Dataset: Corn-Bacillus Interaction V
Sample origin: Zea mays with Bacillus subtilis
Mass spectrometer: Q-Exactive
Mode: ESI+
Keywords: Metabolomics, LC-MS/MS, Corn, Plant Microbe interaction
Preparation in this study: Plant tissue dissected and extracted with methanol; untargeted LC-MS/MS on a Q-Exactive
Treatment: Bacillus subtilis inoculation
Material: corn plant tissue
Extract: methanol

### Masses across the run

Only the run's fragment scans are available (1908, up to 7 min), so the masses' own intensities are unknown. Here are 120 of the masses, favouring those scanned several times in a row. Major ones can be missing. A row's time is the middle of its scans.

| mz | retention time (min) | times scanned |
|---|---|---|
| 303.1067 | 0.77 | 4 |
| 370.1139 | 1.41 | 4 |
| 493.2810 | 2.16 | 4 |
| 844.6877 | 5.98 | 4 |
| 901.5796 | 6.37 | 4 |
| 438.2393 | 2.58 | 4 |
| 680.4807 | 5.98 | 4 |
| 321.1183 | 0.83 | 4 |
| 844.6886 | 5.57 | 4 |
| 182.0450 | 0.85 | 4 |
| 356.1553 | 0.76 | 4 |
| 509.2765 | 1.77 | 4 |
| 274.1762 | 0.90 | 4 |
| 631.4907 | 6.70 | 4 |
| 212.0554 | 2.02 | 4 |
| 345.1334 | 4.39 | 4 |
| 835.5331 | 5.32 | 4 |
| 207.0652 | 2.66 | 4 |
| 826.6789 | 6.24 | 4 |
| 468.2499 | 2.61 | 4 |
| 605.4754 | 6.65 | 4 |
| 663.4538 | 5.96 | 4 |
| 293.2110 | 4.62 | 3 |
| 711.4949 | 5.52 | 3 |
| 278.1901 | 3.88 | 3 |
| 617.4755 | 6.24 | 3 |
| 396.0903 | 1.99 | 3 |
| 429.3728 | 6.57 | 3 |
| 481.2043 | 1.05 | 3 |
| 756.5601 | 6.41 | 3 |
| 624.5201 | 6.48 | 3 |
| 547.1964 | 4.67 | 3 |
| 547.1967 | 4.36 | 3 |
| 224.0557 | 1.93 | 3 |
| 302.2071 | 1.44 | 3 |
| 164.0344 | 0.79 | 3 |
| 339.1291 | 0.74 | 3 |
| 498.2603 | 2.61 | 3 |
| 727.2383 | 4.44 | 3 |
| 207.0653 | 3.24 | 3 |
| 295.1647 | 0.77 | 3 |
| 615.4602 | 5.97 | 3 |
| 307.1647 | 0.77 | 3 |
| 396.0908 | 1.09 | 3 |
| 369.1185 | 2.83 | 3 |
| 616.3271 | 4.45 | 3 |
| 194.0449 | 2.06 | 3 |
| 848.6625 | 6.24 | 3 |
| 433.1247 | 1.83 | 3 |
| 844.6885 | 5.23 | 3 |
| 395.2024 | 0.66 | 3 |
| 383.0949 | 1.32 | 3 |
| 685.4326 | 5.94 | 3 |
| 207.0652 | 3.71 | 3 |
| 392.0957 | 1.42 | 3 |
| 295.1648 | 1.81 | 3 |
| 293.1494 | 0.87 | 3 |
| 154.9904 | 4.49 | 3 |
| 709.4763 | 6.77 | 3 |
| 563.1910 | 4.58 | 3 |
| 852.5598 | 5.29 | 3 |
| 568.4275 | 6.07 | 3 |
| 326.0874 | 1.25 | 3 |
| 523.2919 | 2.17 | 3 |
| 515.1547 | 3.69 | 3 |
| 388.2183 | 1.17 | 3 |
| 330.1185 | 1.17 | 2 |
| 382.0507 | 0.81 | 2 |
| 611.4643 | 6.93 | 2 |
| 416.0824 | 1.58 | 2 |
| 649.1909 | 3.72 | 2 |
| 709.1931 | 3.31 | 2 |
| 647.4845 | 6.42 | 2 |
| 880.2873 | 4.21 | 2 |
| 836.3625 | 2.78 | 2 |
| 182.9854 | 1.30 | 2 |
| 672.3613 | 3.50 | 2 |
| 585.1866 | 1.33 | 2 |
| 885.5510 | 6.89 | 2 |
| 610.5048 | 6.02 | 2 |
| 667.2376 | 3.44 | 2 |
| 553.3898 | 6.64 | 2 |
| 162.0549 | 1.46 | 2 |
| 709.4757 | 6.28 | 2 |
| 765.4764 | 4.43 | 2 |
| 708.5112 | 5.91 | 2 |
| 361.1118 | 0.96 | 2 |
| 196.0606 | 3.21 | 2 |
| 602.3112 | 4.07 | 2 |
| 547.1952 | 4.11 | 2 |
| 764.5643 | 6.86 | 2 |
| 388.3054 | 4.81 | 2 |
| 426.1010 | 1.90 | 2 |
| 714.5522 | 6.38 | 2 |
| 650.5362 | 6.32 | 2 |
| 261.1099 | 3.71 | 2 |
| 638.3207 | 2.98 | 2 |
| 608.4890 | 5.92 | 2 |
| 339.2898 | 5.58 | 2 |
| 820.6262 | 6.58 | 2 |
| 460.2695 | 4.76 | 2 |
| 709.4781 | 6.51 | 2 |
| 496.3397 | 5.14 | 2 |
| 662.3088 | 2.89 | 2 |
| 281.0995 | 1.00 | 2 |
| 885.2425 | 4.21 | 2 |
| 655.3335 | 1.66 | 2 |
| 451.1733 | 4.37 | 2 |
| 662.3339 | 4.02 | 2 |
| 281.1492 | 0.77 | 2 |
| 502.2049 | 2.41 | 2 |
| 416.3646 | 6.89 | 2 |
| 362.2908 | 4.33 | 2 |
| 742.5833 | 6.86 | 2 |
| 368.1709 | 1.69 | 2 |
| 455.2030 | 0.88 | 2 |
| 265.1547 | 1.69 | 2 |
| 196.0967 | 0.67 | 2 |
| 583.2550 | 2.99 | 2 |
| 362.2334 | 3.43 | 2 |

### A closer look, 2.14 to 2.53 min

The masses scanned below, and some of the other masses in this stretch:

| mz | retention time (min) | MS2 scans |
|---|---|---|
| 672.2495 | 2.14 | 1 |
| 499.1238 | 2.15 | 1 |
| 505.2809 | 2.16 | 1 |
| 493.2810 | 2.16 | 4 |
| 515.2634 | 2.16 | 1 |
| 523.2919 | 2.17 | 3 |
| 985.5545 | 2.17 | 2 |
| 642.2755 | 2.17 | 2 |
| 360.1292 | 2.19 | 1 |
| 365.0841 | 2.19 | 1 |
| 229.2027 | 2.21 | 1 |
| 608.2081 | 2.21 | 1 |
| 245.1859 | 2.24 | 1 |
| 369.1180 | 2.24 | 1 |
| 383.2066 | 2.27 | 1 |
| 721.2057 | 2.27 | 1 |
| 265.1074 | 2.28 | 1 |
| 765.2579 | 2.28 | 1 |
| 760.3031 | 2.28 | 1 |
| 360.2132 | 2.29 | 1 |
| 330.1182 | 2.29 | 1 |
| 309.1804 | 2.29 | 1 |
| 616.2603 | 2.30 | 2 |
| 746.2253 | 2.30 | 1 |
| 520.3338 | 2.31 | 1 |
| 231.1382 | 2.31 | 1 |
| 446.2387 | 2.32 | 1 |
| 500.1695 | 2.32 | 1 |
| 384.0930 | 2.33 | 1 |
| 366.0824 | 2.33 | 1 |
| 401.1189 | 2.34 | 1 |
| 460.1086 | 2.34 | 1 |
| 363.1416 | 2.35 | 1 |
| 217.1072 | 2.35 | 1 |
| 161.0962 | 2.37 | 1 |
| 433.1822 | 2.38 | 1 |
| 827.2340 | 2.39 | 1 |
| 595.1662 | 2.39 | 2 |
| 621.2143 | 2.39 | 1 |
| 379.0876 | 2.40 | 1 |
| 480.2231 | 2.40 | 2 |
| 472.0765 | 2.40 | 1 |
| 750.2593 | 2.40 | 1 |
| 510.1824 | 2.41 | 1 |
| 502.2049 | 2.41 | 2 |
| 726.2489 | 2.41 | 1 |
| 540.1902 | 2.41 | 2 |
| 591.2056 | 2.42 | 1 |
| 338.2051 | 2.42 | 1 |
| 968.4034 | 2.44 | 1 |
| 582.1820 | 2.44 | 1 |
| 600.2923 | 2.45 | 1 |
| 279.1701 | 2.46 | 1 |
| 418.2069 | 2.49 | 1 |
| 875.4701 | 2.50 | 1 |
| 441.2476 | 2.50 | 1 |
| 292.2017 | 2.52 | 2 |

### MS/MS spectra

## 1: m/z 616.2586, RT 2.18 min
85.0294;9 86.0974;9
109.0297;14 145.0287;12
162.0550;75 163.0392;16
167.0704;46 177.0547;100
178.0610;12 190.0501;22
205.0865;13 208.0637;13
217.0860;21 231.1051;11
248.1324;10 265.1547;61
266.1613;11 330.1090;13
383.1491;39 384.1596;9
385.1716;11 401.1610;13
Ion formula C28H42NO14+; adduct and structure open. This scan alone may not settle the call. Estimated probability 0.90.
Fragment ions: 385.1716 C15H29O11+ | 330.1090 C18H18O6+• | 266.1613 C11H24NO6+ | 231.1051 C17H13N+• | 217.0860 C13H13O3+ | 205.0865 C12H13O3+ | 190.0501 C10H8NO3+ | 177.0547 C10H9O3+ | 167.0704 C9H11O3+ | 163.0392 C9H7O3+ | 162.0550 C9H8NO2+ | 145.0287 C9H5O2+ | 85.0294 C4H5O2+

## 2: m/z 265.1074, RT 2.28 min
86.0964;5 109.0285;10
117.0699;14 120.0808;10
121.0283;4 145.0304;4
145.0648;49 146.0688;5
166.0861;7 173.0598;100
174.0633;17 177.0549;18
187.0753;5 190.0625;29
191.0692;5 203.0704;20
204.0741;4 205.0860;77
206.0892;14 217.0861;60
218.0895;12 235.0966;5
Neutral losses: C2H4O2 to 205.0860. Ranked ion formulas (unconfirmed): C14H17O5+ 0.68. Assuming C14H17O5+: peaks explained: 235.0966 C13H15O4+, 217.0861 C13H13O3+, 205.0860 C12H13O3+, 203.0704 C12H11O3+, 187.0753 C12H11O2+, 177.0549 C10H9O3+, 173.0598 C11H9O2+, 145.0648 C10H9O+, 121.0283 C7H5O2+, 117.0699 C9H9+, 109.0285 C6H5O2+.

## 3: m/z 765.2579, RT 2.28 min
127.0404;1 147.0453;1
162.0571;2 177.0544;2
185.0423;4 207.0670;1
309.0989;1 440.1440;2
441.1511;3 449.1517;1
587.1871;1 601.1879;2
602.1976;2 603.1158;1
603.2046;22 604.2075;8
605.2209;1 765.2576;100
Putatively Eleutheroside E (C34H46O18, [M+Na]+): COc1cc(C2OCC3C(c4cc(OC)c(OC5OC(CO)C(O)C(O)C5O)c(OC)c4)OCC23)cc(OC)c1OC1OC(CO)C(O)C(O)C1O Regioisomers cannot be ruled out by MS2. Belongs to Lignans, neolignans and related compounds > Lignan glycosides.
Fragment ions: 765.2576 C34H46NaO18+ precursor | 603.2046 C28H36NaO13+ | 602.1976 C28H35NaO13+• | 601.1879 C28H34NaO13+ | 441.1511 C22H26NaO8+ | 440.1440 C22H25NaO8+• | 185.0423 C6H10NaO5+

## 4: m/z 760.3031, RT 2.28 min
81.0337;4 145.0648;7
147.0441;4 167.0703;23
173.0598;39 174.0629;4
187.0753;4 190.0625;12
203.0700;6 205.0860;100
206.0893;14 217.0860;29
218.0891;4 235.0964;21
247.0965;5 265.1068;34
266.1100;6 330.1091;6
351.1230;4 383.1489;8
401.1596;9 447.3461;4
Elutes with scan 3, and together they fit one molecule, C34H46O18, as [M+Na]+ there and [M+NH4]+ here. Putatively Eleutheroside E (C34H46O18, [M+NH4]+): COc1cc(C2OCC3C(c4cc(OC)c(OC5OC(CO)C(O)C(O)C5O)c(OC)c4)OCC23)cc(OC)c1OC1OC(CO)C(O)C(O)C1O No standard was run, so an isomer is possible. Class: Lignans, neolignans and related compounds / Lignan glycosides.
Fragment ions: 401.1596 C22H25O7+ | 383.1489 C22H23O6+ | 265.1068 C14H17O5+ | 247.0965 C14H15O4+ | 235.0964 C13H15O4+ | 217.0860 C13H13O3+ | 205.0860 C12H13O3+ | 203.0700 C12H11O3+ | 190.0625 C11H10O3+• | 187.0753 C12H11O2+ | 173.0598 C11H9O2+ | 167.0703 C9H11O3+ | 145.0648 C10H9O+ | 81.0337 C5H5O+

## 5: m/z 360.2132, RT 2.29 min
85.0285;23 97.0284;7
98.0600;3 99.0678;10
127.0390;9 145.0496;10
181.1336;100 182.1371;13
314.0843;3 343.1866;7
Tentative composition C16H30N3O6+. Estimated probability 0.59.
Fragment ions: 343.1866 C16H27N2O6+ (loss of NH3) | 181.1336 C10H17N2O+ | 145.0496 C6H9O4+ | 127.0390 C6H7O3+ | 97.0284 C5H5O2+ | 85.0285 C4H5O2+

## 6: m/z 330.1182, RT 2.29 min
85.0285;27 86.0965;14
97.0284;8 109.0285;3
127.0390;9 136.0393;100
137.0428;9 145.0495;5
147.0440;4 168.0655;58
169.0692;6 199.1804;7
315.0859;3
C14H20NO8+; most likely C14H19NO8 as [M+H]+. No structure assigned. Estimated probability 1.00.
Candidates for C14H19NO8 [M+H]+, with the chance of each: COC(=O)c1cccc(OC2OC(CO)C(O)C(O)C2O)c1N (in silico) (0.15) | COC(=O)c1cc(N)ccc1OC1OC(CO)C(O)C(O)C1O (0.09) | not listed (0.76)
Fragment ions: 168.0655 C8H10NO3+ | 147.0440 C9H7O2+ | 145.0495 C6H9O4+ | 136.0393 C7H6NO2+ | 127.0390 C6H7O3+ | 97.0284 C5H5O2+ | 86.0965 C5H12N+ | 85.0285 C4H5O2+

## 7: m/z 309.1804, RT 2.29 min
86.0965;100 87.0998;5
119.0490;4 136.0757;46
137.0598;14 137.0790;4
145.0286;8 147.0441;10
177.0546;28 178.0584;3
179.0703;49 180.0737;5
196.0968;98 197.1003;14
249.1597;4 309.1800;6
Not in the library, but it fragments like Ile-Tyr (CCC(C)C(N)C(=O)NC(Cc1ccc(O)cc1)C(=O)O) offset by +14.0157 = +CH2. So [M+H]+ of C16H24N2O4. The scaffold is a hypothesis.
Fragment ions: 309.1800 C16H25N2O4+ precursor | 249.1597 C14H21N2O2+ (loss of C2H4O2) | 196.0968 C10H14NO3+ | 179.0703 C10H11O3+ | 147.0441 C9H7O2+ | 137.0598 C8H9O2+ | 136.0757 C8H10NO+ | 119.0490 C8H7O+ | 86.0965 C5H12N+

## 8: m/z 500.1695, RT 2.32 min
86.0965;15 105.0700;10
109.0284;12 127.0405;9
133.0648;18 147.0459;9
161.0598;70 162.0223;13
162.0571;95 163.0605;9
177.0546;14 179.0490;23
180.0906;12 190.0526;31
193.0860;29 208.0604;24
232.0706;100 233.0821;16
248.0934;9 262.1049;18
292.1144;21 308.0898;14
C21H30N3O9S+; most likely C21H29N3O9S as [M+H]+. No structure assigned. Estimated probability 0.94. Class: Carboxylic acids and derivatives.
Candidates for C21H29N3O9S [M+H]+, with the chance of each: sinapyl-glutathione, COc1cc(C=CCNC(CCC(=O)NC(CS)C(=O)NCC(=O)O)C(=O)O)cc(OC)c1O (0.13) | S-sinapylglutathione, COc1cc(C=CCSCC(NC(=O)CCC(N)C(=O)O)C(=O)NCC(=O)O)cc(OC)c1O (0.09) | not listed (0.78)
Fragment ions: 308.0898 C10H18N3O6S+ | 233.0821 C13H13O4+ | 232.0706 C11H10N3O3+ | 208.0604 C10H10NO4+ | 193.0860 C11H13O3+ | 177.0546 C10H9O3+ | 162.0223 C5H8NO3S+ | 161.0598 C10H9O2+ | 133.0648 C9H9O+ | 109.0284 C6H5O2+ | 105.0700 C8H9+ | 86.0965 C5H12N+

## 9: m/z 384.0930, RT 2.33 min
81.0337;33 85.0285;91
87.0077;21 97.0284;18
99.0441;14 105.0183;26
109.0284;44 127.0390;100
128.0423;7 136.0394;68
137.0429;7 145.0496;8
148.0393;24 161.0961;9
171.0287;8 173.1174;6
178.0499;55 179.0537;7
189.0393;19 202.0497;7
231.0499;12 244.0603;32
Ion formula C16H18NO10+; adduct and structure open. Estimated probability 0.94.
Fragment ions: 244.0603 C13H10NO4+ | 231.0499 C9H11O7+ | 202.0497 C11H8NO3+ | 189.0393 C7H9O6+ | 178.0499 C9H8NO3+ | 171.0287 C7H7O5+ | 161.0961 C11H13O+ | 148.0393 C8H6NO2+ | 145.0496 C6H9O4+ | 136.0394 C7H6NO2+ | 127.0390 C6H7O3+ | 109.0284 C6H5O2+ | 105.0183 C3H5O4+ | 99.0441 C5H7O2+ | 97.0284 C5H5O2+ | 87.0077 C3H3O3+ | 85.0285 C4H5O2+ | 81.0337 C5H5O+

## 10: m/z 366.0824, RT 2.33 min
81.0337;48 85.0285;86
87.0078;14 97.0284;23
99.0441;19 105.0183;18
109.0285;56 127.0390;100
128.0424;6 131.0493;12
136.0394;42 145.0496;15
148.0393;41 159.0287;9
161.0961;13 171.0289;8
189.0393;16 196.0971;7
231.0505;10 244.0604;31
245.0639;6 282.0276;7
Ion formula C16H16NO9+; adduct and structure open. Another ion of the same compound would help confirm this. Estimated probability 0.92.
Fragment ions: 244.0604 C13H10NO4+ | 231.0505 C9H11O7+ | 189.0393 C7H9O6+ | 171.0289 C7H7O5+ | 161.0961 C11H13O+ | 159.0287 C6H7O5+ | 148.0393 C8H6NO2+ | 145.0496 C6H9O4+ | 136.0394 C7H6NO2+ | 131.0493 C9H7O+ | 127.0390 C6H7O3+ | 109.0285 C6H5O2+ | 105.0183 C3H5O4+ | 99.0441 C5H7O2+ | 97.0284 C5H5O2+ | 87.0078 C3H3O3+ | 85.0285 C4H5O2+ | 81.0337 C5H5O+

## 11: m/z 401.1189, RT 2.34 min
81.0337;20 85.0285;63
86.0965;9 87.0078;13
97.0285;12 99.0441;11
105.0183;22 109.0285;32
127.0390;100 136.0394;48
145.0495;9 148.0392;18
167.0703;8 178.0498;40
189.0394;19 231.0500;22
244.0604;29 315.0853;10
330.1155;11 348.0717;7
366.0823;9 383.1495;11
C16H21N2O10+; most likely C16H17NO10 as [M+NH4]+. No structure assigned. Estimated probability 0.94.
Fragment ions: 366.0823 C16H16NO9+ (loss of H2O + NH3) | 348.0717 C16H14NO8+ (loss of 2 H2O + NH3) | 244.0604 C13H10NO4+ | 231.0500 C9H11O7+ | 189.0394 C7H9O6+ | 178.0498 C9H8NO3+ | 167.0703 C9H11O3+ | 148.0392 C8H6NO2+ | 145.0495 C6H9O4+ | 136.0394 C7H6NO2+ | 127.0390 C6H7O3+ | 109.0285 C6H5O2+ | 105.0183 C3H5O4+ | 99.0441 C5H7O2+ | 97.0285 C5H5O2+ | 87.0078 C3H3O3+ | 86.0965 C5H12N+ | 85.0285 C4H5O2+ | 81.0337 C5H5O+

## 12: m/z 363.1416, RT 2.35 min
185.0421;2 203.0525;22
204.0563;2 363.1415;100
C17H24NaO7+; most likely C17H24O7 as [M+Na]+. No structure assigned. Estimated probability 0.97.
Fragment ions: 363.1415 C17H24NaO7+ precursor | 203.0525 C6H12NaO6+ | 185.0421 C6H10NaO5+

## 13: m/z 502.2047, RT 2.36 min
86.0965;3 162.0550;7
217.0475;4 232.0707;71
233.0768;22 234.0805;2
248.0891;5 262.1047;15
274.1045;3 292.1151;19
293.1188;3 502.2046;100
C24H33NNaO9+; most likely C24H33NO9 as [M+Na]+. No structure assigned. Estimated probability 0.77.
Candidates for C24H33NO9 [M+Na]+, with the chance of each: COc1cc(C(NCCO)C(CO)Oc2c(OC)cc(C=CCO)cc2OC)cc(OC)c1O (in silico) (0.20) | not listed (0.80)
Fragment ions: 502.2046 C24H33NNaO9+ precursor | 292.1151 C13H19NNaO5+ | 262.1047 C12H17NNaO4+ | 248.0891 C11H15NNaO4+ | 232.0707 C11H13NaO4+• | 217.0475 C10H10NaO4+ | 162.0550 C9H8NO2+ | 86.0965 C5H12N+

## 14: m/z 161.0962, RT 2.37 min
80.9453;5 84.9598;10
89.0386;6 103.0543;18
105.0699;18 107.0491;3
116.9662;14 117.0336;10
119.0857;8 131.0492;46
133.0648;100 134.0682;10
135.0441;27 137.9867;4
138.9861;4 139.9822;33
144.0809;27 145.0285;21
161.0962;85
C11H13O+; most likely C11H12O as [M+H]+. No structure assigned. Estimated probability 0.73.
Fragment ions: 161.0962 C11H13O+ precursor | 133.0648 C9H9O+ (loss of C2H4) | 131.0492 C9H7O+ (loss of C2H6) | 119.0857 C9H11+ (loss of C2H2O) | 117.0336 C8H5O+ (loss of C3H8) | 105.0699 C8H9+ (loss of C3H4O) | 103.0543 C8H7+ (loss of C3H6O) | 89.0386 C7H5+ (loss of C4H8O)

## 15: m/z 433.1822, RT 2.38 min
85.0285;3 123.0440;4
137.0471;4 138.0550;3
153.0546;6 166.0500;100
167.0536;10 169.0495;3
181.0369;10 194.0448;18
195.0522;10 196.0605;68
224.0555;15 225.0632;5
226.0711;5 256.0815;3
C18H29N2O10+; most likely C18H25NO10 as [M+NH4]+. No structure assigned. Estimated probability 0.81.
Fragment ions: 226.0711 C10H12NO5+ | 224.0555 C10H10NO5+ | 196.0605 C9H10NO4+ | 194.0448 C9H8NO4+ | 166.0500 C8H8NO3+ | 153.0546 C8H9O3+ | 123.0440 C7H7O2+

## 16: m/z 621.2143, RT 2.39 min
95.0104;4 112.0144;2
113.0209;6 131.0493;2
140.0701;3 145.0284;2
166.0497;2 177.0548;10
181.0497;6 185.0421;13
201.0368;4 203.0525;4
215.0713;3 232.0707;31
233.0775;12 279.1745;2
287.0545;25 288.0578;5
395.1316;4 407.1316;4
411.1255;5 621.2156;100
[M+Na]+ of C28H38O14; a weak lead is COc1cc(C(O)C(COC2OC(CO)C(O)C(O)C2O)Oc2c(OC)cc(C=CCO)cc2OC)cc(OC)c1O or something close to it. Estimated probability 0.52.
Candidates for C28H38O14 [M+Na]+, with the chance of each: COc1cc(C(O)C(COC2OC(CO)C(O)C(O)C2O)Oc2c(OC)cc(C=CCO)cc2OC)cc(OC)c1O (0.12) | not listed (0.88)
Fragment ions: 621.2156 C28H38NaO14+ precursor | 411.1255 C17H24NaO10+ | 287.0545 C15H11O6+ | 279.1745 C20H23O+ | 233.0775 C11H14NaO4+ | 232.0707 C11H13NaO4+• | 215.0713 C13H11O3+ | 203.0525 C6H12NaO6+ | 201.0368 C6H10NaO6+ | 185.0421 C6H10NaO5+ | 181.0497 C9H9O4+ | 177.0548 C10H9O3+ | 145.0284 C9H5O2+ | 131.0493 C9H7O+ | 113.0209 C3H6NaO3+ | 95.0104 C3H4NaO2+

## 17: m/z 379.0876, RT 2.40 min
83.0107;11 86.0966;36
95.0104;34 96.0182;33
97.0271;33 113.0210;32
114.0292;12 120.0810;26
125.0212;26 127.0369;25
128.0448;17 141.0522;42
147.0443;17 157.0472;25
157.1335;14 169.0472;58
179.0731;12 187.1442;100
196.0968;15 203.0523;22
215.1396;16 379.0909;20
Small ions: 120.0810 C8H10N+, 86.0966 C5H12N+. Possible markers: 120.0810 (phenylalanine immonium), 86.0966 (leucine or isoleucine immonium).

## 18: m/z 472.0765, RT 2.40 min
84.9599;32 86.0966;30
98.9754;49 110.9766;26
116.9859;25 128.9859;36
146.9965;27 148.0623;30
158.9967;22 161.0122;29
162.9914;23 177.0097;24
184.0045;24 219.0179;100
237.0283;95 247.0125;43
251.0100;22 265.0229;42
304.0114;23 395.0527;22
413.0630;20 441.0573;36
Reads as metal adduct ion. Estimated probability 0.78.

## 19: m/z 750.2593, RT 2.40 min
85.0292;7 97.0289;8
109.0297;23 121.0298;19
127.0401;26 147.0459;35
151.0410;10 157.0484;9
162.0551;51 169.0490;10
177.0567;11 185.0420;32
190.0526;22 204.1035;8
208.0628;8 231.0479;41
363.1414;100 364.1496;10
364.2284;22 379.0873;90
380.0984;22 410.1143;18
Small ions: 97.0289 C5H5O2+, 85.0292 C4H5O2+.

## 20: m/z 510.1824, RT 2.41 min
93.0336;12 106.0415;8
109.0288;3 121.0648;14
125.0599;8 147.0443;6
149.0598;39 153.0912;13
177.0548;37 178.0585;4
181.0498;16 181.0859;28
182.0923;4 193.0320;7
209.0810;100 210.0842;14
Small ions: 125.0599 C7H9O2+, 93.0336 C6H5O+.

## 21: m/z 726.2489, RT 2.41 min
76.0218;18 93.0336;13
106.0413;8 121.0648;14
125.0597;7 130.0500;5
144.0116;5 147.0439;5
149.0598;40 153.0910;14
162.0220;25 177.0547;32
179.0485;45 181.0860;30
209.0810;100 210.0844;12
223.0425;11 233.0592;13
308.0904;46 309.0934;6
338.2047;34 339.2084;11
Tentative composition C32H44N3O14S+. Estimated probability 0.84. Class: Carboxylic acids and derivatives.
Candidates for C32H43N3O14S [M+H]+, with the chance of each: COc1cc(C(SCC(NC(=O)CCC(N)C(=O)O)C(=O)NCC(=O)O)C(CO)Oc2c(OC)cc(C=CCO)cc2OC)cc(OC)c1O (in silico) (0.12) | not listed (0.88)
Fragment ions: 223.0425 C11H11O3S+ | 209.0810 C11H13O4+ | 181.0860 C10H13O3+ | 177.0547 C10H9O3+ | 162.0220 C5H8NO3S+ | 153.0910 C9H13O2+ | 149.0598 C9H9O2+ | 147.0439 C9H7O2+ | 144.0116 C5H6NO2S+ | 130.0500 C5H8NO3+ | 125.0597 C7H9O2+ | 121.0648 C8H9O+ | 93.0336 C6H5O+ | 76.0218 C2H6NS+

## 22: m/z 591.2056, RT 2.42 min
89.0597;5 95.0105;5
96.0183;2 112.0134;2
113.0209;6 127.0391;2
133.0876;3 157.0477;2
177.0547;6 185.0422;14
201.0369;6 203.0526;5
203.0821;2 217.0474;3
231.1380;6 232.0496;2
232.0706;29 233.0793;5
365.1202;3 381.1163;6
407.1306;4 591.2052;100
C27H36NaO13+; most likely C27H36O13 as [M+Na]+. No structure assigned. Estimated probability 0.96.
Candidates for C27H36O13 [M+Na]+, with the chance of each: Citrusin B, COc1cc(C(O)C(CO)Oc2c(OC)cc(C=CCO)cc2OC)ccc1OC1OC(CO)C(O)C(O)C1O (0.06) | COc1cc(C(O)C(COC2OC(CO)C(O)C(O)C2O)Oc2c(OC)cc(C=CCO)cc2OC)ccc1O (0.05) | Guaiacylglycerol beta-sinapyl ether 7-O-glucoside, COc1cc(C(OC2OC(CO)C(O)C(O)C2O)C(CO)Oc2c(OC)cc(C=CCO)cc2OC)ccc1O (0.05) | not listed (0.84)
Fragment ions: 591.2052 C27H36NaO13+ precursor | 407.1306 C18H24NaO9+ | 365.1202 C16H22NaO8+ | 233.0793 C11H14NaO4+ | 232.0706 C11H13NaO4+• | 231.1380 C15H19O2+ | 217.0474 C10H10NaO4+ | 203.0526 C6H12NaO6+ | 201.0369 C6H10NaO6+ | 185.0422 C6H10NaO5+ | 177.0547 C10H9O3+ | 157.0477 C5H10NaO4+ | 127.0391 C6H7O3+ | 113.0209 C3H6NaO3+ | 95.0105 C3H4NaO2+ | 89.0597 C4H9O2+

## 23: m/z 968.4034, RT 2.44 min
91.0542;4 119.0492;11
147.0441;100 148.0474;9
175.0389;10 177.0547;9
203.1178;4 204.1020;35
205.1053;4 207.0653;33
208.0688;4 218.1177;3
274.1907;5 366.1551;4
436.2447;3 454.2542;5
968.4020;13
Tentative composition C48H62N3O18+. Estimated probability 0.56.
Fragment ions: 968.4020 C48H62N3O18+ precursor | 366.1551 C18H24NO7+ | 274.1907 C16H24N3O+ | 207.0653 C11H11O4+ | 204.1020 C12H14NO2+ | 203.1178 C12H15N2O+ | 177.0547 C10H9O3+ | 175.0389 C10H7O3+ | 147.0441 C9H7O2+ | 119.0492 C8H7O+

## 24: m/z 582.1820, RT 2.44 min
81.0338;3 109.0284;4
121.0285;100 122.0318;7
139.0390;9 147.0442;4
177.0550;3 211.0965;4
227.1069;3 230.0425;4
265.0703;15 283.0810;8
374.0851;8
C26H32NO14+; most likely C26H28O14 as [M+NH4]+. No structure assigned. Estimated probability 0.86.
Candidates for C26H28O14 [M+NH4]+, with the chance of each: O=C1OCC2OC(Oc3ccc(cc3)C(=O)OCC3OC(Oc4ccc1cc4)C(O)C(O)C3O)C(O)C(O)C2O (in silico) (0.09) | O=C(OCC1OC2OC3C(OC(COC(=O)c4ccc(O)cc4)C(O)C3O)OC2C(O)C1O)c1ccc(O)cc1 (in silico) (0.03) | not listed (0.88)
Fragment ions: 283.0810 C13H15O7+ | 265.0703 C13H13O6+ | 147.0442 C9H7O2+ | 139.0390 C7H7O3+ | 121.0285 C7H5O2+

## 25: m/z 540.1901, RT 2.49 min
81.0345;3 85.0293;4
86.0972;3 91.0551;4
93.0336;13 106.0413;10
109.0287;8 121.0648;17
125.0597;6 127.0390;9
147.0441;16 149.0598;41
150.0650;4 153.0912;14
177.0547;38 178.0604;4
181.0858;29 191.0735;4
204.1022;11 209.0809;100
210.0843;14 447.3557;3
Small ions: 109.0287 C6H5O2+, 93.0336 C6H5O+.

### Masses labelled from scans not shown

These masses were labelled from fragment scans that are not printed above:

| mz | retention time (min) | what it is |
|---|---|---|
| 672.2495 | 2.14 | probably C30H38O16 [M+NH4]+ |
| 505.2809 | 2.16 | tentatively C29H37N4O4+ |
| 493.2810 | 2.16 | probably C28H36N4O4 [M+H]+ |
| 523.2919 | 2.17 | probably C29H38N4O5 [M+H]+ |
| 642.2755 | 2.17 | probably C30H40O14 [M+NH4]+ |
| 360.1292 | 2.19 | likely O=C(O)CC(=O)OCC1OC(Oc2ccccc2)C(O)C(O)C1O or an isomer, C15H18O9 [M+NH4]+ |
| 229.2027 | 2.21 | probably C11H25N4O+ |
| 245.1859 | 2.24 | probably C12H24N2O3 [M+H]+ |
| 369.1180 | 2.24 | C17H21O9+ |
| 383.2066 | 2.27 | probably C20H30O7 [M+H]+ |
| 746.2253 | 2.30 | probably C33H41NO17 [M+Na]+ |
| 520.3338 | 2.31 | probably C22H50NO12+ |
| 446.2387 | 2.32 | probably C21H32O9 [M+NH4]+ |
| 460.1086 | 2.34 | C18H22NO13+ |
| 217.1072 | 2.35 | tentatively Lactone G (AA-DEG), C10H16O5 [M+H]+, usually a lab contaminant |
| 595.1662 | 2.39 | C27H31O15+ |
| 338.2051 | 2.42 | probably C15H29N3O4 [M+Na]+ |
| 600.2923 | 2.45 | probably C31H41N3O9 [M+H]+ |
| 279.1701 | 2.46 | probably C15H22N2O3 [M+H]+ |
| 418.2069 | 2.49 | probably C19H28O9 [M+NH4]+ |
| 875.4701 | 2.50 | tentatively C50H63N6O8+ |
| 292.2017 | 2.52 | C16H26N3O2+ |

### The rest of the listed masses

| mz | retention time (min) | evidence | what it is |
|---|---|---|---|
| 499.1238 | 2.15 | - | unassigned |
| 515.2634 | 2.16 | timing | probably [M+Na]+ of the molecule that gives 493.2810 (C28H36N4O4) |
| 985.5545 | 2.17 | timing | probably [2M+H]+ of the molecule that gives 493.2810 (C28H36N4O4) |
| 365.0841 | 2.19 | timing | probably [M+Na]+ of the molecule that gives 360.1292 (likely O=C(O)CC(=O)OCC1OC(Oc2ccccc2)C(O)C(O)C1O or an isomer) |
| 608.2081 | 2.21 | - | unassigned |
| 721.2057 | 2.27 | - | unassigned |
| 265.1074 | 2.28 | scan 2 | unassigned |
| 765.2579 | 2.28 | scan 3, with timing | probably [M+Na]+ of the molecule that gives 760.3031 (putatively Eleutheroside E or an isomer) |
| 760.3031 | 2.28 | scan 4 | putatively Eleutheroside E or an isomer, C34H46O18 [M+NH4]+ |
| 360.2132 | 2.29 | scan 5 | tentatively C16H30N3O6+ |
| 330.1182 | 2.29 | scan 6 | probably C14H19NO8 [M+H]+ |
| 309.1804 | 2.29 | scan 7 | probably C16H24N2O4 [M+H]+ |
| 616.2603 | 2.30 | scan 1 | probably C28H42NO14+ |
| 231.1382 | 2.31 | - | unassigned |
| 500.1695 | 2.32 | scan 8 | probably C21H29N3O9S [M+H]+ |
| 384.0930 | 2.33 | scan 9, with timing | probably [M+H]+ of the molecule that gives 401.1189 (C16H17NO10) |
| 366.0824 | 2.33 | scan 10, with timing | probably [M+H-H2O]+ of the molecule that gives 401.1189 (C16H17NO10) |
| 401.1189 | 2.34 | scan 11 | probably C16H17NO10 [M+NH4]+ |
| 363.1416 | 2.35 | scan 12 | probably C17H24O7 [M+Na]+ |
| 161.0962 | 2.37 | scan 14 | probably C11H12O [M+H]+ |
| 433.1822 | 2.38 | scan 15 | probably C18H25NO10 [M+NH4]+ |
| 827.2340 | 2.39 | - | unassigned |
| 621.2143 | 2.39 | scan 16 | tentatively COc1cc(C(O)C(COC2OC(CO)C(O)C(O)C2O)Oc2c(OC)cc(C=CCO)cc2OC)cc(OC)c1O or an isomer, C28H38O14 [M+Na]+ |
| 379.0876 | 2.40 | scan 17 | unassigned |
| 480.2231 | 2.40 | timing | probably [M+H]+ of the molecule that gives 502.2049 (C24H33NO9) |
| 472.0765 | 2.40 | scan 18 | probably a metal adduct ion |
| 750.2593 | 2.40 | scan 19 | unassigned |
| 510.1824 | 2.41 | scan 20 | unassigned |
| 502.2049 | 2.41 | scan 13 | probably C24H33NO9 [M+Na]+ |
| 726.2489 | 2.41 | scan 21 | tentatively C32H44N3O14S+ |
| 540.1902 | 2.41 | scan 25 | unassigned |
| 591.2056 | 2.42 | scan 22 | probably C27H36O13 [M+Na]+ |
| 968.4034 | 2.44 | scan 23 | tentatively C48H62N3O18+ |
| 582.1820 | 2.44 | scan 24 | probably C26H28O14 [M+NH4]+ |
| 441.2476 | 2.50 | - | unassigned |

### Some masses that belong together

- At 2.16 min, 3 masses probably come from one molecule, C28H36N4O4: 493.2810 [M+H]+, 515.2634 [M+Na]+ and 985.5545 [2M+H]+.
- At 2.19 min, 2 masses probably come from one molecule, likely O=C(O)CC(=O)OCC1OC(Oc2ccccc2)C(O)C(O)C1O or an isomer (C15H18O9): 360.1292 [M+NH4]+ and 365.0841 [M+Na]+.
- At 2.28 min, 2 masses probably come from one molecule, putatively Eleutheroside E or an isomer (C34H46O18): 760.3031 [M+NH4]+ and 765.2579 [M+Na]+.
- At 2.34 min, 3 masses probably come from one molecule, C16H17NO10: 401.1189 [M+NH4]+, 384.0930 [M+H]+ and 366.0824 [M+H-H2O]+.
- At 2.41 min, 2 masses probably come from one molecule, C24H33NO9: 502.2049 [M+Na]+ and 480.2231 [M+H]+.